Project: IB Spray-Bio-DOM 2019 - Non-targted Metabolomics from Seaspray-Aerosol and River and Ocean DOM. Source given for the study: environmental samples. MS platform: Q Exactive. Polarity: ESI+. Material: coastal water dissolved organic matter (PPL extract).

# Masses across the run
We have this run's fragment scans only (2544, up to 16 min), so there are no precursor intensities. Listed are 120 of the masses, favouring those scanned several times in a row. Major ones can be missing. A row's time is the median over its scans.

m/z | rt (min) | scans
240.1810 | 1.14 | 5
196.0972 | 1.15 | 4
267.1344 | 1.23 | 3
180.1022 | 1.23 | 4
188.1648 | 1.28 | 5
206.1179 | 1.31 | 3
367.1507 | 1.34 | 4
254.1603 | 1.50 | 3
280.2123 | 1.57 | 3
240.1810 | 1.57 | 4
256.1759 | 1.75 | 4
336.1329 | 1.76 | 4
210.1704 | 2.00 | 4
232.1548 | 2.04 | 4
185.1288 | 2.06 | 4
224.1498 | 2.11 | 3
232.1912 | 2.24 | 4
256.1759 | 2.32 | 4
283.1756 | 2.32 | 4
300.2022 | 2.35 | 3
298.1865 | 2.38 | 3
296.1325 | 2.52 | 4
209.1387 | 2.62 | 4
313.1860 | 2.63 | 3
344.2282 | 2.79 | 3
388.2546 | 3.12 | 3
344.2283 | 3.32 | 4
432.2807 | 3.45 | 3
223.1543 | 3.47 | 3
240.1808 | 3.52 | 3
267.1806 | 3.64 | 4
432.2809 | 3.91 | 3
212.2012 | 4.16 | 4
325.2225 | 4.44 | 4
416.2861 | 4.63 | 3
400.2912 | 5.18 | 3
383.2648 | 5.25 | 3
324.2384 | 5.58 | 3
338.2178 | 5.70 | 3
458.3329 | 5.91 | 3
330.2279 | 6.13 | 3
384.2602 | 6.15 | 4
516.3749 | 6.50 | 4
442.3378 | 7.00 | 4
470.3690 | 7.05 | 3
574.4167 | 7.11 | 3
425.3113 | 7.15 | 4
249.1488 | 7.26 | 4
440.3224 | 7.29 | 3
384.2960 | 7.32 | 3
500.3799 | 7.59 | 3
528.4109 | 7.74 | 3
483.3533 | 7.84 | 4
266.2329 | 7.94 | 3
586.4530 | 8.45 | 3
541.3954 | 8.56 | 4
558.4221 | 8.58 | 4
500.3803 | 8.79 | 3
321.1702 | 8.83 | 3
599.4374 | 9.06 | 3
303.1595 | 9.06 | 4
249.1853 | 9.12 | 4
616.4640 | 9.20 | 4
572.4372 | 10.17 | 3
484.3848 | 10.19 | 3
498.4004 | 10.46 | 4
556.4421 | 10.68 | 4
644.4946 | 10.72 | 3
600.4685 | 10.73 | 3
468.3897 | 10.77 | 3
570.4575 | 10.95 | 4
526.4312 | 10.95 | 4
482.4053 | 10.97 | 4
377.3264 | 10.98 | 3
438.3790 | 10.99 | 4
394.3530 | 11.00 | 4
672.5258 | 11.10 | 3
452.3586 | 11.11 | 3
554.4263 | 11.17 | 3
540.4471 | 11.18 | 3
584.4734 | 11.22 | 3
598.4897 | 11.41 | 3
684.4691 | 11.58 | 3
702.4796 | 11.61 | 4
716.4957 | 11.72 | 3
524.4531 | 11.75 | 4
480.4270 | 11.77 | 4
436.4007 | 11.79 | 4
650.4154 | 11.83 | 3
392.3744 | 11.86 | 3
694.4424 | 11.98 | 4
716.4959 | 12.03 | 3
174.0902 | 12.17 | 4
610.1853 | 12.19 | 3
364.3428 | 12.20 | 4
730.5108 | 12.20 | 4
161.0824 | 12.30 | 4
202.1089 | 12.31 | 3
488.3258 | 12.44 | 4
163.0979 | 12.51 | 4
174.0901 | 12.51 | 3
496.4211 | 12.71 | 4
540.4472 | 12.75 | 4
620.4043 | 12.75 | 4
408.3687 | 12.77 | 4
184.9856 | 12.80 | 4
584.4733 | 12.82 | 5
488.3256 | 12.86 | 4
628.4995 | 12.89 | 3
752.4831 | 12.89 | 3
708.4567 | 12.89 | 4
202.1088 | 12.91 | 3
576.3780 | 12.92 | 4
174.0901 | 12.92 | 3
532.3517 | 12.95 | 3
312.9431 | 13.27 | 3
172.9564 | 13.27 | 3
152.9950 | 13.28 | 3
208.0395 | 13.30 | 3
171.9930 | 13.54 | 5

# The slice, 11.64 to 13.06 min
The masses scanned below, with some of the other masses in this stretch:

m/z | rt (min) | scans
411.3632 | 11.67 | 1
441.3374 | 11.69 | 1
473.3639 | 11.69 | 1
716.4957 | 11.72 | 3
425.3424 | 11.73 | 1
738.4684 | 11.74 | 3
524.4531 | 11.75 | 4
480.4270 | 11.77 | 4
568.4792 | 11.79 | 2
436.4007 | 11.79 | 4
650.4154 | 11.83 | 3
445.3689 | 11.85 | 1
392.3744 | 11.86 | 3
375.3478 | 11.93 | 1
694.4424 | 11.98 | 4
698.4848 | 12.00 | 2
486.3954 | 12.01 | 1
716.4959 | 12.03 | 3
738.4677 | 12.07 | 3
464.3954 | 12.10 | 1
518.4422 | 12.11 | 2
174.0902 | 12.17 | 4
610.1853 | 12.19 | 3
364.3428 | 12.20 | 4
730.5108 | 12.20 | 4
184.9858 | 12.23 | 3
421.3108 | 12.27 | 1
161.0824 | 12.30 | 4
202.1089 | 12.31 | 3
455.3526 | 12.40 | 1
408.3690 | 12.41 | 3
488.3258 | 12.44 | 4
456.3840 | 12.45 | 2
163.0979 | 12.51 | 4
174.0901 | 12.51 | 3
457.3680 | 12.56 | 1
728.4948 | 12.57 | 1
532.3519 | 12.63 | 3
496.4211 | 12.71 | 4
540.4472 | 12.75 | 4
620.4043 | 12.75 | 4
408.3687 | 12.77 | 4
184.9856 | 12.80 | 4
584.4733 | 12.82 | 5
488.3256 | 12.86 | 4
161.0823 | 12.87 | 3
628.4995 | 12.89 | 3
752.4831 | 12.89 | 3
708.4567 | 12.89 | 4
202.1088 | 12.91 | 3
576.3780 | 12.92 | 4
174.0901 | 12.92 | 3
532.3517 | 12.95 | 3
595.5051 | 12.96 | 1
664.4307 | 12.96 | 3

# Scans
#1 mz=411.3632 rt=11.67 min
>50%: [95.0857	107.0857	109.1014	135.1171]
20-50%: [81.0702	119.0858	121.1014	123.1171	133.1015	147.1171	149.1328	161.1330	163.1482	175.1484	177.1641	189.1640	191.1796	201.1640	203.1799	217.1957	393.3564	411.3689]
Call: Ion formula C29H47O+; adduct and structure open. Confidence 1.00. Likely class: Prenol lipids.
Peak formulas, by exact mass:
- 217.1957 = C16H25+ (C13H22O lost)
- 203.1799 = C15H23+
- 201.1640 = C15H21+
- 191.1796 = C14H23+
- 189.1640 = C14H21+
- 177.1641 = C13H21+
- 175.1484 = C13H19+
- 163.1482 = C12H19+
- 161.1330 = C12H17+
- 149.1328 = C11H17+
- 147.1171 = C11H15+
- 135.1171 = C10H15+
- 123.1171 = C9H15+
- 121.1014 = C9H13+
- 119.0858 = C9H11+
- 109.1014 = C8H13+
- 107.0857 = C8H11+
- 95.0857 = C7H11+
- 81.0702 = C6H9+

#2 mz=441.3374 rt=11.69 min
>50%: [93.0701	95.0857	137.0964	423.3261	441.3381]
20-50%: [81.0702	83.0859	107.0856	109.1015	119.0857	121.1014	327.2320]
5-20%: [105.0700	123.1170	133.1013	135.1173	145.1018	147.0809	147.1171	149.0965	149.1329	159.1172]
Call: Ion formula C29H45O3+; adduct and structure open. Confidence 1.00.
Peak formulas, by exact mass:
- 441.3381 = C29H45O3+ precursor
- 423.3261 = C29H43O2+ (H2O lost)
- 327.2320 = C22H31O2+ (C7H14O lost)
- 159.1172 = C12H15+
- 149.1329 = C11H17+
- 149.0965 = C10H13O+
- 147.1171 = C11H15+
- 147.0809 = C10H11O+
- 145.1018 = C11H13+
- 137.0964 = C9H13O+
- 135.1173 = C10H15+
- 123.1170 = C9H15+
- 121.1014 = C9H13+
- 119.0857 = C9H11+
- 109.1015 = C8H13+
- 107.0856 = C8H11+
- 105.0700 = C8H9+
- 95.0857 = C7H11+
- 93.0701 = C7H9+
- 83.0859 = C6H11+
- 81.0702 = C6H9+

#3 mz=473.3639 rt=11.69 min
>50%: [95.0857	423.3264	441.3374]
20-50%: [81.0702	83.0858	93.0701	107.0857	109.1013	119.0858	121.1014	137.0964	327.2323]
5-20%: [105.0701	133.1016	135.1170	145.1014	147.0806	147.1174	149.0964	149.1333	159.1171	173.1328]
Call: Likely formula C30H48O4 ([M+H]+, ion C30H49O4+). Confidence 0.84.
Peak formulas, by exact mass:
- 441.3374 = C29H45O3+ (CH4O lost)
- 423.3264 = C29H43O2+
- 327.2323 = C22H31O2+ (C8H18O2 lost)
- 173.1328 = C13H17+
- 159.1171 = C12H15+
- 149.1333 = C11H17+
- 149.0964 = C10H13O+
- 147.1174 = C11H15+
- 147.0806 = C10H11O+
- 145.1014 = C11H13+
- 137.0964 = C9H13O+
- 135.1170 = C10H15+
- 121.1014 = C9H13+
- 119.0858 = C9H11+
- 109.1013 = C8H13+
- 107.0857 = C8H11+
- 105.0701 = C8H9+
- 95.0857 = C7H11+
- 93.0701 = C7H9+
- 83.0858 = C6H11+
- 81.0702 = C6H9+

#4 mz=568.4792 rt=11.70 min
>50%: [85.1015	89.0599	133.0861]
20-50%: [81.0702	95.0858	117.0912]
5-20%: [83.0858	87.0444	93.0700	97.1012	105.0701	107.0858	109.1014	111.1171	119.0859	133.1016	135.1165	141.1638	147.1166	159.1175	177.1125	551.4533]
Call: Likely formula C30H62O8 ([M+NH4]+, ion C30H66NO8+). Confidence 0.97. Likely class: Organooxygen compounds.
Peak formulas, by exact mass:
- 551.4533 = C30H63O8+ (NH3 lost)
- 159.1175 = C12H15+
- 147.1166 = C11H15+
- 141.1638 = C10H21+
- 135.1165 = C10H15+
- 119.0859 = C9H11+
- 117.0912 = C6H13O2+
- 111.1171 = C8H15+
- 109.1014 = C8H13+
- 107.0858 = C8H11+
- 105.0701 = C8H9+
- 97.1012 = C7H13+
- 95.0858 = C7H11+
- 93.0700 = C7H9+
- 87.0444 = C4H7O2+
- 85.1015 = C6H13+
- 83.0858 = C6H11+
- 81.0702 = C6H9+
Structure candidates for C30H62O8 [M+NH4]+, most likely first:
- CCCCCCCCCCCCCCCCOCCOCCOCCOCCOCCOCCOCCO: 43%
- other: 57%

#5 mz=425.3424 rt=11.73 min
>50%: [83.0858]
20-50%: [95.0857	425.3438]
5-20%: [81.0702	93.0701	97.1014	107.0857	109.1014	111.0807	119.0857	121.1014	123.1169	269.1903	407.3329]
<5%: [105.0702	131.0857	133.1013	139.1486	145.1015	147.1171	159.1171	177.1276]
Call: Ion formula C29H45O2+; adduct and structure open. Confidence 0.99. Likely class: Steroids and steroid derivatives.
Peak formulas, by exact mass:
- 425.3438 = C29H45O2+ precursor
- 269.1903 = C19H25O+ (C10H20O lost)
- 145.1015 = C11H13+
- 131.0857 = C10H11+
- 123.1169 = C9H15+
- 121.1014 = C9H13+
- 119.0857 = C9H11+
- 111.0807 = C7H11O+
- 109.1014 = C8H13+
- 107.0857 = C8H11+
- 105.0702 = C8H9+
- 97.1014 = C7H13+
- 95.0857 = C7H11+
- 93.0701 = C7H9+
- 83.0858 = C6H11+
- 81.0702 = C6H9+

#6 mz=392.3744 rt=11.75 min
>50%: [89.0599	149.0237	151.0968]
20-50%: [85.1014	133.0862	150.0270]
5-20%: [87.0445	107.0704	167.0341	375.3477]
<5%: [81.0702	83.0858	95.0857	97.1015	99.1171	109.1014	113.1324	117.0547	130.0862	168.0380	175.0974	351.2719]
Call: Likely formula C22H46O4 ([M+NH4]+, ion C22H50NO4+). Confidence 0.91.
Peak formulas, by exact mass:
- 375.3477 = C22H47O4+ (NH3 lost)
- 151.0968 = C6H15O4+
- 107.0704 = C4H11O3+
- 97.1015 = C7H13+
- 87.0445 = C4H7O2+
- 85.1014 = C6H13+
Structure candidates for C22H46O4 [M+NH4]+, most likely first:
- 2-[2-(2-hexadecoxyethoxy)ethoxy]ethanol, CCCCCCCCCCCCCCCCOCCOCCOCCO: 52%
- 2-[2-[2-(2-hexyldecoxy)ethoxy]ethoxy]ethanol, CCCCCCCCC(CCCCCC)COCCOCCOCCO: 4%
- CC(C)CCCCCCCCCCCCCOCCOCCOCCO (in silico): 3%
- other: 41%

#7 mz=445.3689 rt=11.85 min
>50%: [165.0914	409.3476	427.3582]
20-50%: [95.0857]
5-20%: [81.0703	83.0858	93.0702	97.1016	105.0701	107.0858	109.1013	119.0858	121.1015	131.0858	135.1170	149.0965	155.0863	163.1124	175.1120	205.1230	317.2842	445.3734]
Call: Ion formula probably C29H49O3+. Confidence 0.84.
Peak formulas, by exact mass:
- 445.3734 = C29H49O3+ precursor
- 427.3582 = C29H47O2+ (H2O lost)
- 409.3476 = C29H45O+ (2 H2O lost)
- 317.2842 = C22H37O+ (C7H12O2 lost)
- 205.1230 = C13H17O2+
- 175.1120 = C12H15O+
- 165.0914 = C10H13O2+
- 163.1124 = C11H15O+
- 155.0863 = C12H11+
- 149.0965 = C10H13O+
- 135.1170 = C10H15+
- 131.0858 = C10H11+
- 121.1015 = C9H13+
- 119.0858 = C9H11+
- 109.1013 = C8H13+
- 107.0858 = C8H11+
- 105.0701 = C8H9+
- 97.1016 = C7H13+
- 95.0857 = C7H11+
- 93.0702 = C7H9+
- 83.0858 = C6H11+
- 81.0703 = C6H9+
Structure candidates for C29H48O3 [M+H]+, most likely first:
- Schleicherastatin 5, CCC(CC(O)C(C)C1CCC2C3C(=O)C=C4CC(O)CCC4(C)C3CCC12C)C(C)C: 14%
- other: 86%

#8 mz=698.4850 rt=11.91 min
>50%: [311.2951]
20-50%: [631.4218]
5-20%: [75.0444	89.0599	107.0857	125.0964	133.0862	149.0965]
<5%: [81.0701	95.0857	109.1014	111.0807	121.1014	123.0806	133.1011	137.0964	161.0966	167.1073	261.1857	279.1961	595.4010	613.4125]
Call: Likely formula C38H64O10 ([M+NH4]+, ion C38H68NO10+). Confidence 0.98.
Peak formulas, by exact mass:
- 631.4218 = C37H59O8+
- 311.2951 = C20H39O2+
- 149.0965 = C10H13O+
- 125.0964 = C8H13O+
- 107.0857 = C8H11+
- 75.0444 = C3H7O2+

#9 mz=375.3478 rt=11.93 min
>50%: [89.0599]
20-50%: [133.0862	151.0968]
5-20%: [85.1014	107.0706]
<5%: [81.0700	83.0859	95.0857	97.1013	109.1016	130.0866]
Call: Comes out with scan 6, and together they fit one molecule, C22H46O4, as [M+NH4]+ there and [M+H]+ here. [M+H]+ of C22H46O4; probably 2-[2-(2-hexadecoxyethoxy)ethoxy]ethanol, CCCCCCCCCCCCCCCCOCCOCCOCCO or a near isomer. Confidence 0.71. Likely class: Organooxygen compounds.
Peak formulas, by exact mass:
- 151.0968 = C6H15O4+
- 107.0706 = C4H11O3+
- 97.1013 = C7H13+
- 85.1014 = C6H13+

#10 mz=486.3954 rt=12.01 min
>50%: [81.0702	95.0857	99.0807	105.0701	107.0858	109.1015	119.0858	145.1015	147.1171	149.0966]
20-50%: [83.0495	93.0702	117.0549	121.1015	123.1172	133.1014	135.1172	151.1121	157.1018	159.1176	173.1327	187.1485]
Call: Likely formula C31H48O3 ([M+NH4]+, ion C31H52NO3+). Confidence 0.89. Likely class: Prenol lipids.
Peak formulas, by exact mass:
- 187.1485 = C14H19+
- 173.1327 = C13H17+
- 159.1176 = C12H15+
- 157.1018 = C12H13+
- 151.1121 = C10H15O+
- 149.0966 = C10H13O+
- 147.1171 = C11H15+
- 145.1015 = C11H13+
- 135.1172 = C10H15+
- 123.1172 = C9H15+
- 121.1015 = C9H13+
- 119.0858 = C9H11+
- 117.0549 = C5H9O3+
- 109.1015 = C8H13+
- 107.0858 = C8H11+
- 105.0701 = C8H9+
- 99.0807 = C6H11O+
- 95.0857 = C7H11+
- 93.0702 = C7H9+
- 83.0495 = C5H7O+
- 81.0702 = C6H9+

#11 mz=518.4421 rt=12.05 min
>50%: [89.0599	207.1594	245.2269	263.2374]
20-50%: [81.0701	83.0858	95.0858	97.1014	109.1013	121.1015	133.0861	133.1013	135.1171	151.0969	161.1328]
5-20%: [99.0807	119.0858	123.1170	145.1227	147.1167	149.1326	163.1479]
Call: Likely formula C29H56O6 ([M+NH4]+, ion C29H60NO6+). Confidence 0.96.
Peak formulas, by exact mass:
- 263.2374 = C18H31O+
- 245.2269 = C18H29+
- 207.1594 = C10H23O4+
- 163.1479 = C12H19+
- 161.1328 = C12H17+
- 151.0969 = C6H15O4+
- 149.1326 = C11H17+
- 147.1167 = C11H15+
- 145.1227 = C8H17O2+
- 135.1171 = C10H15+
- 123.1170 = C9H15+
- 121.1015 = C9H13+
- 119.0858 = C9H11+
- 109.1013 = C8H13+
- 99.0807 = C6H11O+
- 97.1014 = C7H13+
- 95.0858 = C7H11+
- 83.0858 = C6H11+
- 81.0701 = C6H9+

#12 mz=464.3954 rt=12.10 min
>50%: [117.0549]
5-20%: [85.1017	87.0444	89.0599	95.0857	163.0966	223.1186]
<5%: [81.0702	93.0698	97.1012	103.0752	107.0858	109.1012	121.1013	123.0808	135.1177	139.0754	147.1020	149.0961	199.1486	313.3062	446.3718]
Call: Tentatively methyl 2-[2-[2-(2-hexadecoxyethoxy)ethoxy]ethoxy]acetate, CCCCCCCCCCCCCCCCOCCOCCOCCOCC(=O)OC or a related isomer (C25H50O6, [M+NH4]+). Confidence 0.54.
Peak formulas, by exact mass:
- 223.1186 = C9H19O6+
- 163.0966 = C7H15O4+
- 121.1013 = C9H13+
- 117.0549 = C5H9O3+
- 95.0857 = C7H11+
- 87.0444 = C4H7O2+
- 85.1017 = C6H13+

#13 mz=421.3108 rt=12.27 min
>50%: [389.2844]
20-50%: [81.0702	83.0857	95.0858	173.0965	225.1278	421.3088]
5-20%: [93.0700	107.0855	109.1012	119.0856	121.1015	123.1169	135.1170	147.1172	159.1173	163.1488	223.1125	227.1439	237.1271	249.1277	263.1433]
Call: Formula only (level 4): ion C29H41O2+; adduct uncertain.
Peak formulas, by exact mass:
- 421.3088 = C29H41O2+ precursor
- 389.2844 = C28H37O+ (CH4O lost)
- 263.1433 = C19H19O+ (C10H22O lost)
- 249.1277 = C18H17O+ (C11H24O lost)
- 237.1271 = C17H17O+ (C12H24O lost)
- 227.1439 = C16H19O+ (C13H22O lost)
- 225.1278 = C16H17O+ (C13H24O lost)
- 223.1125 = C16H15O+ (C13H26O lost)
- 173.0965 = C12H13O+
- 163.1488 = C12H19+
- 159.1173 = C12H15+
- 147.1172 = C11H15+
- 135.1170 = C10H15+
- 123.1169 = C9H15+
- 121.1015 = C9H13+
- 119.0856 = C9H11+
- 109.1012 = C8H13+
- 107.0855 = C8H11+
- 95.0858 = C7H11+
- 93.0700 = C7H9+
- 83.0857 = C6H11+
- 81.0702 = C6H9+

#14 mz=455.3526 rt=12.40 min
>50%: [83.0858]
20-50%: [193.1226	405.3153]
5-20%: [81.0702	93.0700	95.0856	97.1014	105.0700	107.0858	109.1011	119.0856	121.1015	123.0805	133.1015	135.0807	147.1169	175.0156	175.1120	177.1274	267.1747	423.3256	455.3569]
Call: Ion formula C30H47O3+; adduct and structure open. Confidence 1.00. Likely class: Steroids and steroid derivatives.
Peak formulas, by exact mass:
- 455.3569 = C30H47O3+ precursor
- 423.3256 = C29H43O2+ (CH4O lost)
- 405.3153 = C29H41O+
- 267.1747 = C19H23O+ (C11H24O2 lost)
- 193.1226 = C12H17O2+
- 177.1274 = C12H17O+
- 175.1120 = C12H15O+
- 147.1169 = C11H15+
- 135.0807 = C9H11O+
- 123.0805 = C8H11O+
- 121.1015 = C9H13+
- 119.0856 = C9H11+
- 109.1011 = C8H13+
- 107.0858 = C8H11+
- 105.0700 = C8H9+
- 97.1014 = C7H13+
- 95.0856 = C7H11+
- 93.0700 = C7H9+
- 83.0858 = C6H11+
- 81.0702 = C6H9+

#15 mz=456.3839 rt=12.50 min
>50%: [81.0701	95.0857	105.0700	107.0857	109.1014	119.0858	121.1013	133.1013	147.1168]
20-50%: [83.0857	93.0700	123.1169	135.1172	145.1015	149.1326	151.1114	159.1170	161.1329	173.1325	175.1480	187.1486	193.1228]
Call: Likely formula C30H46O2 ([M+NH4]+, ion C30H50NO2+). Confidence 0.94.
Peak formulas, by exact mass:
- 193.1228 = C12H17O2+
- 187.1486 = C14H19+
- 175.1480 = C13H19+
- 173.1325 = C13H17+
- 161.1329 = C12H17+
- 159.1170 = C12H15+
- 151.1114 = C10H15O+
- 149.1326 = C11H17+
- 147.1168 = C11H15+
- 145.1015 = C11H13+
- 135.1172 = C10H15+
- 123.1169 = C9H15+
- 121.1013 = C9H13+
- 119.0858 = C9H11+
- 109.1014 = C8H13+
- 107.0857 = C8H11+
- 105.0700 = C8H9+
- 95.0857 = C7H11+
- 93.0700 = C7H9+
- 83.0857 = C6H11+
- 81.0701 = C6H9+

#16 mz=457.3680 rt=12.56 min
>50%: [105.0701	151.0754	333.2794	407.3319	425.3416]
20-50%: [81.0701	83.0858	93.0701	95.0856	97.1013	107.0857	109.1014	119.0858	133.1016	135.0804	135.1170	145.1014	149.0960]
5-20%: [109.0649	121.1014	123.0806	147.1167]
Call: Ion formula C30H49O3+; adduct and structure open. Confidence 0.99.
Peak formulas, by exact mass:
- 425.3416 = C29H45O2+ (CH4O lost)
- 407.3319 = C29H43O+
- 333.2794 = C22H37O2+ (C8H12O lost)
- 151.0754 = C9H11O2+
- 149.0960 = C10H13O+
- 147.1167 = C11H15+
- 145.1014 = C11H13+
- 135.1170 = C10H15+
- 135.0804 = C9H11O+
- 123.0806 = C8H11O+
- 121.1014 = C9H13+
- 119.0858 = C9H11+
- 109.1014 = C8H13+
- 109.0649 = C7H9O+
- 107.0857 = C8H11+
- 105.0701 = C8H9+
- 97.1013 = C7H13+
- 95.0856 = C7H11+
- 93.0701 = C7H9+
- 83.0858 = C6H11+
- 81.0701 = C6H9+

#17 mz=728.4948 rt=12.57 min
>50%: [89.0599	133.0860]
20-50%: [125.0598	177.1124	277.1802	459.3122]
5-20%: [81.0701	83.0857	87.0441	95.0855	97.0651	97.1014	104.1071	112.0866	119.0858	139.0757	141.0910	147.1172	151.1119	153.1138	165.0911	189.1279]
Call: Likely formula C39H66O11 ([M+NH4]+, ion C39H70NO11+). A better scan would help confirm this. Confidence 0.78.
Peak formulas, by exact mass:
- 277.1802 = C17H25O3+
- 189.1279 = C13H17O+
- 165.0911 = C10H13O2+
- 151.1119 = C10H15O+
- 147.1172 = C11H15+
- 141.0910 = C8H13O2+
- 139.0757 = C8H11O2+
- 125.0598 = C7H9O2+
- 119.0858 = C9H11+
- 97.1014 = C7H13+
- 97.0651 = C6H9O+
- 95.0855 = C7H11+
- 87.0441 = C4H7O2+
- 83.0857 = C6H11+
- 81.0701 = C6H9+

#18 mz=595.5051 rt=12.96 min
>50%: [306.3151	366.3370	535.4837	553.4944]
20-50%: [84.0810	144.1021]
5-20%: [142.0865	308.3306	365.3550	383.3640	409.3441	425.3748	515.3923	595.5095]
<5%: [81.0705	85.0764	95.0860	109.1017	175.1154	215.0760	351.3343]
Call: Ion formula probably C35H67N2O5+. Confidence 0.58.
Peak formulas, by exact mass:
- 595.5095 = C35H67N2O5+ precursor
- 553.4944 = C33H65N2O4+ (C2H2O lost)
- 535.4837 = C33H63N2O3+ (C2H4O2 lost)
- 425.3748 = C25H49N2O3+ (C10H18O2 lost)
- 409.3441 = C24H45N2O3+ (C11H22O2 lost)
- 383.3640 = C23H47N2O2+
- 366.3370 = C23H44NO2+
- 306.3151 = C21H40N+
- 144.1021 = C7H14NO2+
- 142.0865 = C7H12NO2+
- 109.1017 = C8H13+
- 84.0810 = C5H10N+
- 81.0705 = C6H9+

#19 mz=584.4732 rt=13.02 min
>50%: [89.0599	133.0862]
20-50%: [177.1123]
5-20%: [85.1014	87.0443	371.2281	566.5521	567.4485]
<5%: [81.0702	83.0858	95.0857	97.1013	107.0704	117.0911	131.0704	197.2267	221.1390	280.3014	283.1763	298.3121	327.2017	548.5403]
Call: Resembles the [M+NH4]+ spectrum of Polidocanol (CCCCCCCCCCCCOCCOCCOCCOCCOCCOCCOCCOCCOCCO, m/z 600.4681); the precursor differs by -O. So [M+NH4]+ of C30H62O9. The link is tentative.
Peak formulas, by exact mass:
- 567.4485 = C30H63O9+ (NH3 lost)
- 371.2281 = C16H35O9+
- 327.2017 = C14H31O8+
- 283.1763 = C12H27O7+
- 221.1390 = C10H21O5+
- 197.2267 = C14H29+
- 177.1123 = C8H17O4+
- 131.0704 = C6H11O3+
- 117.0911 = C6H13O2+
- 107.0704 = C4H11O3+
- 97.1013 = C7H13+
- 89.0599 = C4H9O2+
- 87.0443 = C4H7O2+
- 85.1014 = C6H13+
- 83.0858 = C6H11+

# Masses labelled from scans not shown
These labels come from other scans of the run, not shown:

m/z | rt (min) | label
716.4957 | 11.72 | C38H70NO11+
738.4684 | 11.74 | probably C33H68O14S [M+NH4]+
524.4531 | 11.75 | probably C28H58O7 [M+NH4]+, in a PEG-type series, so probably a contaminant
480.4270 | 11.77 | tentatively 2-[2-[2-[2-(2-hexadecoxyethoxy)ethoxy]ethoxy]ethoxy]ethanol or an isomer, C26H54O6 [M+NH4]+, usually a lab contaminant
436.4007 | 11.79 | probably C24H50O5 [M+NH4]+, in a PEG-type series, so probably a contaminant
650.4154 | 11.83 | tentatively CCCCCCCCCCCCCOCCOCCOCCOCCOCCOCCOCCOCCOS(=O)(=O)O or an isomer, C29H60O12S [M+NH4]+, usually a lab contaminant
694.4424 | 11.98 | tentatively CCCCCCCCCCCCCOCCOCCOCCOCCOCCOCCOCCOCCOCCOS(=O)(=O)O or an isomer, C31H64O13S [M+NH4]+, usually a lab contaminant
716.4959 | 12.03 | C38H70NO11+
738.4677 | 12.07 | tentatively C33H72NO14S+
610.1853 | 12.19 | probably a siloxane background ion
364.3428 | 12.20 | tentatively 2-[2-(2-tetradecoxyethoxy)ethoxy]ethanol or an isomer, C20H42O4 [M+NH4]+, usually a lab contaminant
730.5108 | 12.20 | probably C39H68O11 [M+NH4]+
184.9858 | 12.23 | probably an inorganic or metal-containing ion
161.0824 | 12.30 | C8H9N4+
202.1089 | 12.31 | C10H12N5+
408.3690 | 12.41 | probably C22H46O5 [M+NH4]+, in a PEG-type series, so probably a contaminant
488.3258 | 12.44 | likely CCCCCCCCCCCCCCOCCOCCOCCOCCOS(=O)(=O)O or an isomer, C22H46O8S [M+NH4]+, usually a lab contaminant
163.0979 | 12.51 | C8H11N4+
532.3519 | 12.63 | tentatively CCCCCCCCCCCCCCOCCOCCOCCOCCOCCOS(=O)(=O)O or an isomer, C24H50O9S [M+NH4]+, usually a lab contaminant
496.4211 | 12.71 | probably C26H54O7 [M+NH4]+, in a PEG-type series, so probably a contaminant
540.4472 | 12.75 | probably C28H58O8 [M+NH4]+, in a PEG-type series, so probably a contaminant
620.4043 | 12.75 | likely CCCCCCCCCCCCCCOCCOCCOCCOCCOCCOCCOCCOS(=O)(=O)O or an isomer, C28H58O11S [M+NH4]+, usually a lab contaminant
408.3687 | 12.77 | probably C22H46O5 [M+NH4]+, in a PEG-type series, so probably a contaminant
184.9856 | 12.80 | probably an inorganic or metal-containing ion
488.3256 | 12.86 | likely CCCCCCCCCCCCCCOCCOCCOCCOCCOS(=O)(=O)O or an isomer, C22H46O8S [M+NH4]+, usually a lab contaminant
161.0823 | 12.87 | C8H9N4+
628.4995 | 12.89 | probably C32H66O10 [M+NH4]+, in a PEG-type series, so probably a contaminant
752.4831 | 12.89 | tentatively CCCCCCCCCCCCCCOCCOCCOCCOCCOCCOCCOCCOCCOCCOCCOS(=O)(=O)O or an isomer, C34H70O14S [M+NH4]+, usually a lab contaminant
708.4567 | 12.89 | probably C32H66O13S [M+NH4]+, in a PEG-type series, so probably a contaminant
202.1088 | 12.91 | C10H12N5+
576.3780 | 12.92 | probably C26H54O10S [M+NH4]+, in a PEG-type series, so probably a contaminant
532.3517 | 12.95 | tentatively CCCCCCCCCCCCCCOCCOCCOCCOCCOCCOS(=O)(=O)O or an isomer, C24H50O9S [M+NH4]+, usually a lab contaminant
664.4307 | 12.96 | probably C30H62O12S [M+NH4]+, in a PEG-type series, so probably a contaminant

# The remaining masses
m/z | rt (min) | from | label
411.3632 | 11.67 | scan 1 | C29H47O+
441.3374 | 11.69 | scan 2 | C29H45O3+
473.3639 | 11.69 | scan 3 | probably C30H48O4 [M+H]+
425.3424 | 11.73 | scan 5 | C29H45O2+
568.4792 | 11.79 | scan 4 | probably C30H62O8 [M+NH4]+, in a PEG-type series, so probably a contaminant
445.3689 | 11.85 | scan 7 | tentatively C29H49O3+
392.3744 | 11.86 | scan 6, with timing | probably [M+NH4]+ of the molecule that gives 375.3478 (likely 2-[2-(2-hexadecoxyethoxy)ethoxy]ethanol or an isomer), usually a lab contaminant
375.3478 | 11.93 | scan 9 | likely 2-[2-(2-hexadecoxyethoxy)ethoxy]ethanol or an isomer, C22H46O4 [M+H]+, usually a lab contaminant
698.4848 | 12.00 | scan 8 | probably C38H64O10 [M+NH4]+
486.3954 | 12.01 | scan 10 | probably C31H48O3 [M+NH4]+
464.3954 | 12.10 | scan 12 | tentatively methyl 2-[2-[2-(2-hexadecoxyethoxy)ethoxy]ethoxy]acetate or an isomer, C25H50O6 [M+NH4]+, usually a lab contaminant
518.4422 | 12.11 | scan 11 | probably C29H56O6 [M+NH4]+
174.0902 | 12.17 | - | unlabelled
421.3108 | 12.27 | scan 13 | C29H41O2+
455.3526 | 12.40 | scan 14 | C30H47O3+
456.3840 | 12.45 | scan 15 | probably C30H46O2 [M+NH4]+
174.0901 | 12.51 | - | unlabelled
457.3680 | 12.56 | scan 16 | C30H49O3+
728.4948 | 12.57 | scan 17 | probably C39H66O11 [M+NH4]+
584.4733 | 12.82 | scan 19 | probably C30H62O9 [M+NH4]+, in a PEG-type series, so probably a contaminant
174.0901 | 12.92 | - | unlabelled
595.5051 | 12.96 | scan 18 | tentatively C35H67N2O5+

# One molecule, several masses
- At 11.93 min, 2 masses probably come from one molecule, likely 2-[2-(2-hexadecoxyethoxy)ethoxy]ethanol or an isomer (C22H46O4), usually a lab contaminant: 375.3478 [M+H]+ and 392.3744 [M+NH4]+.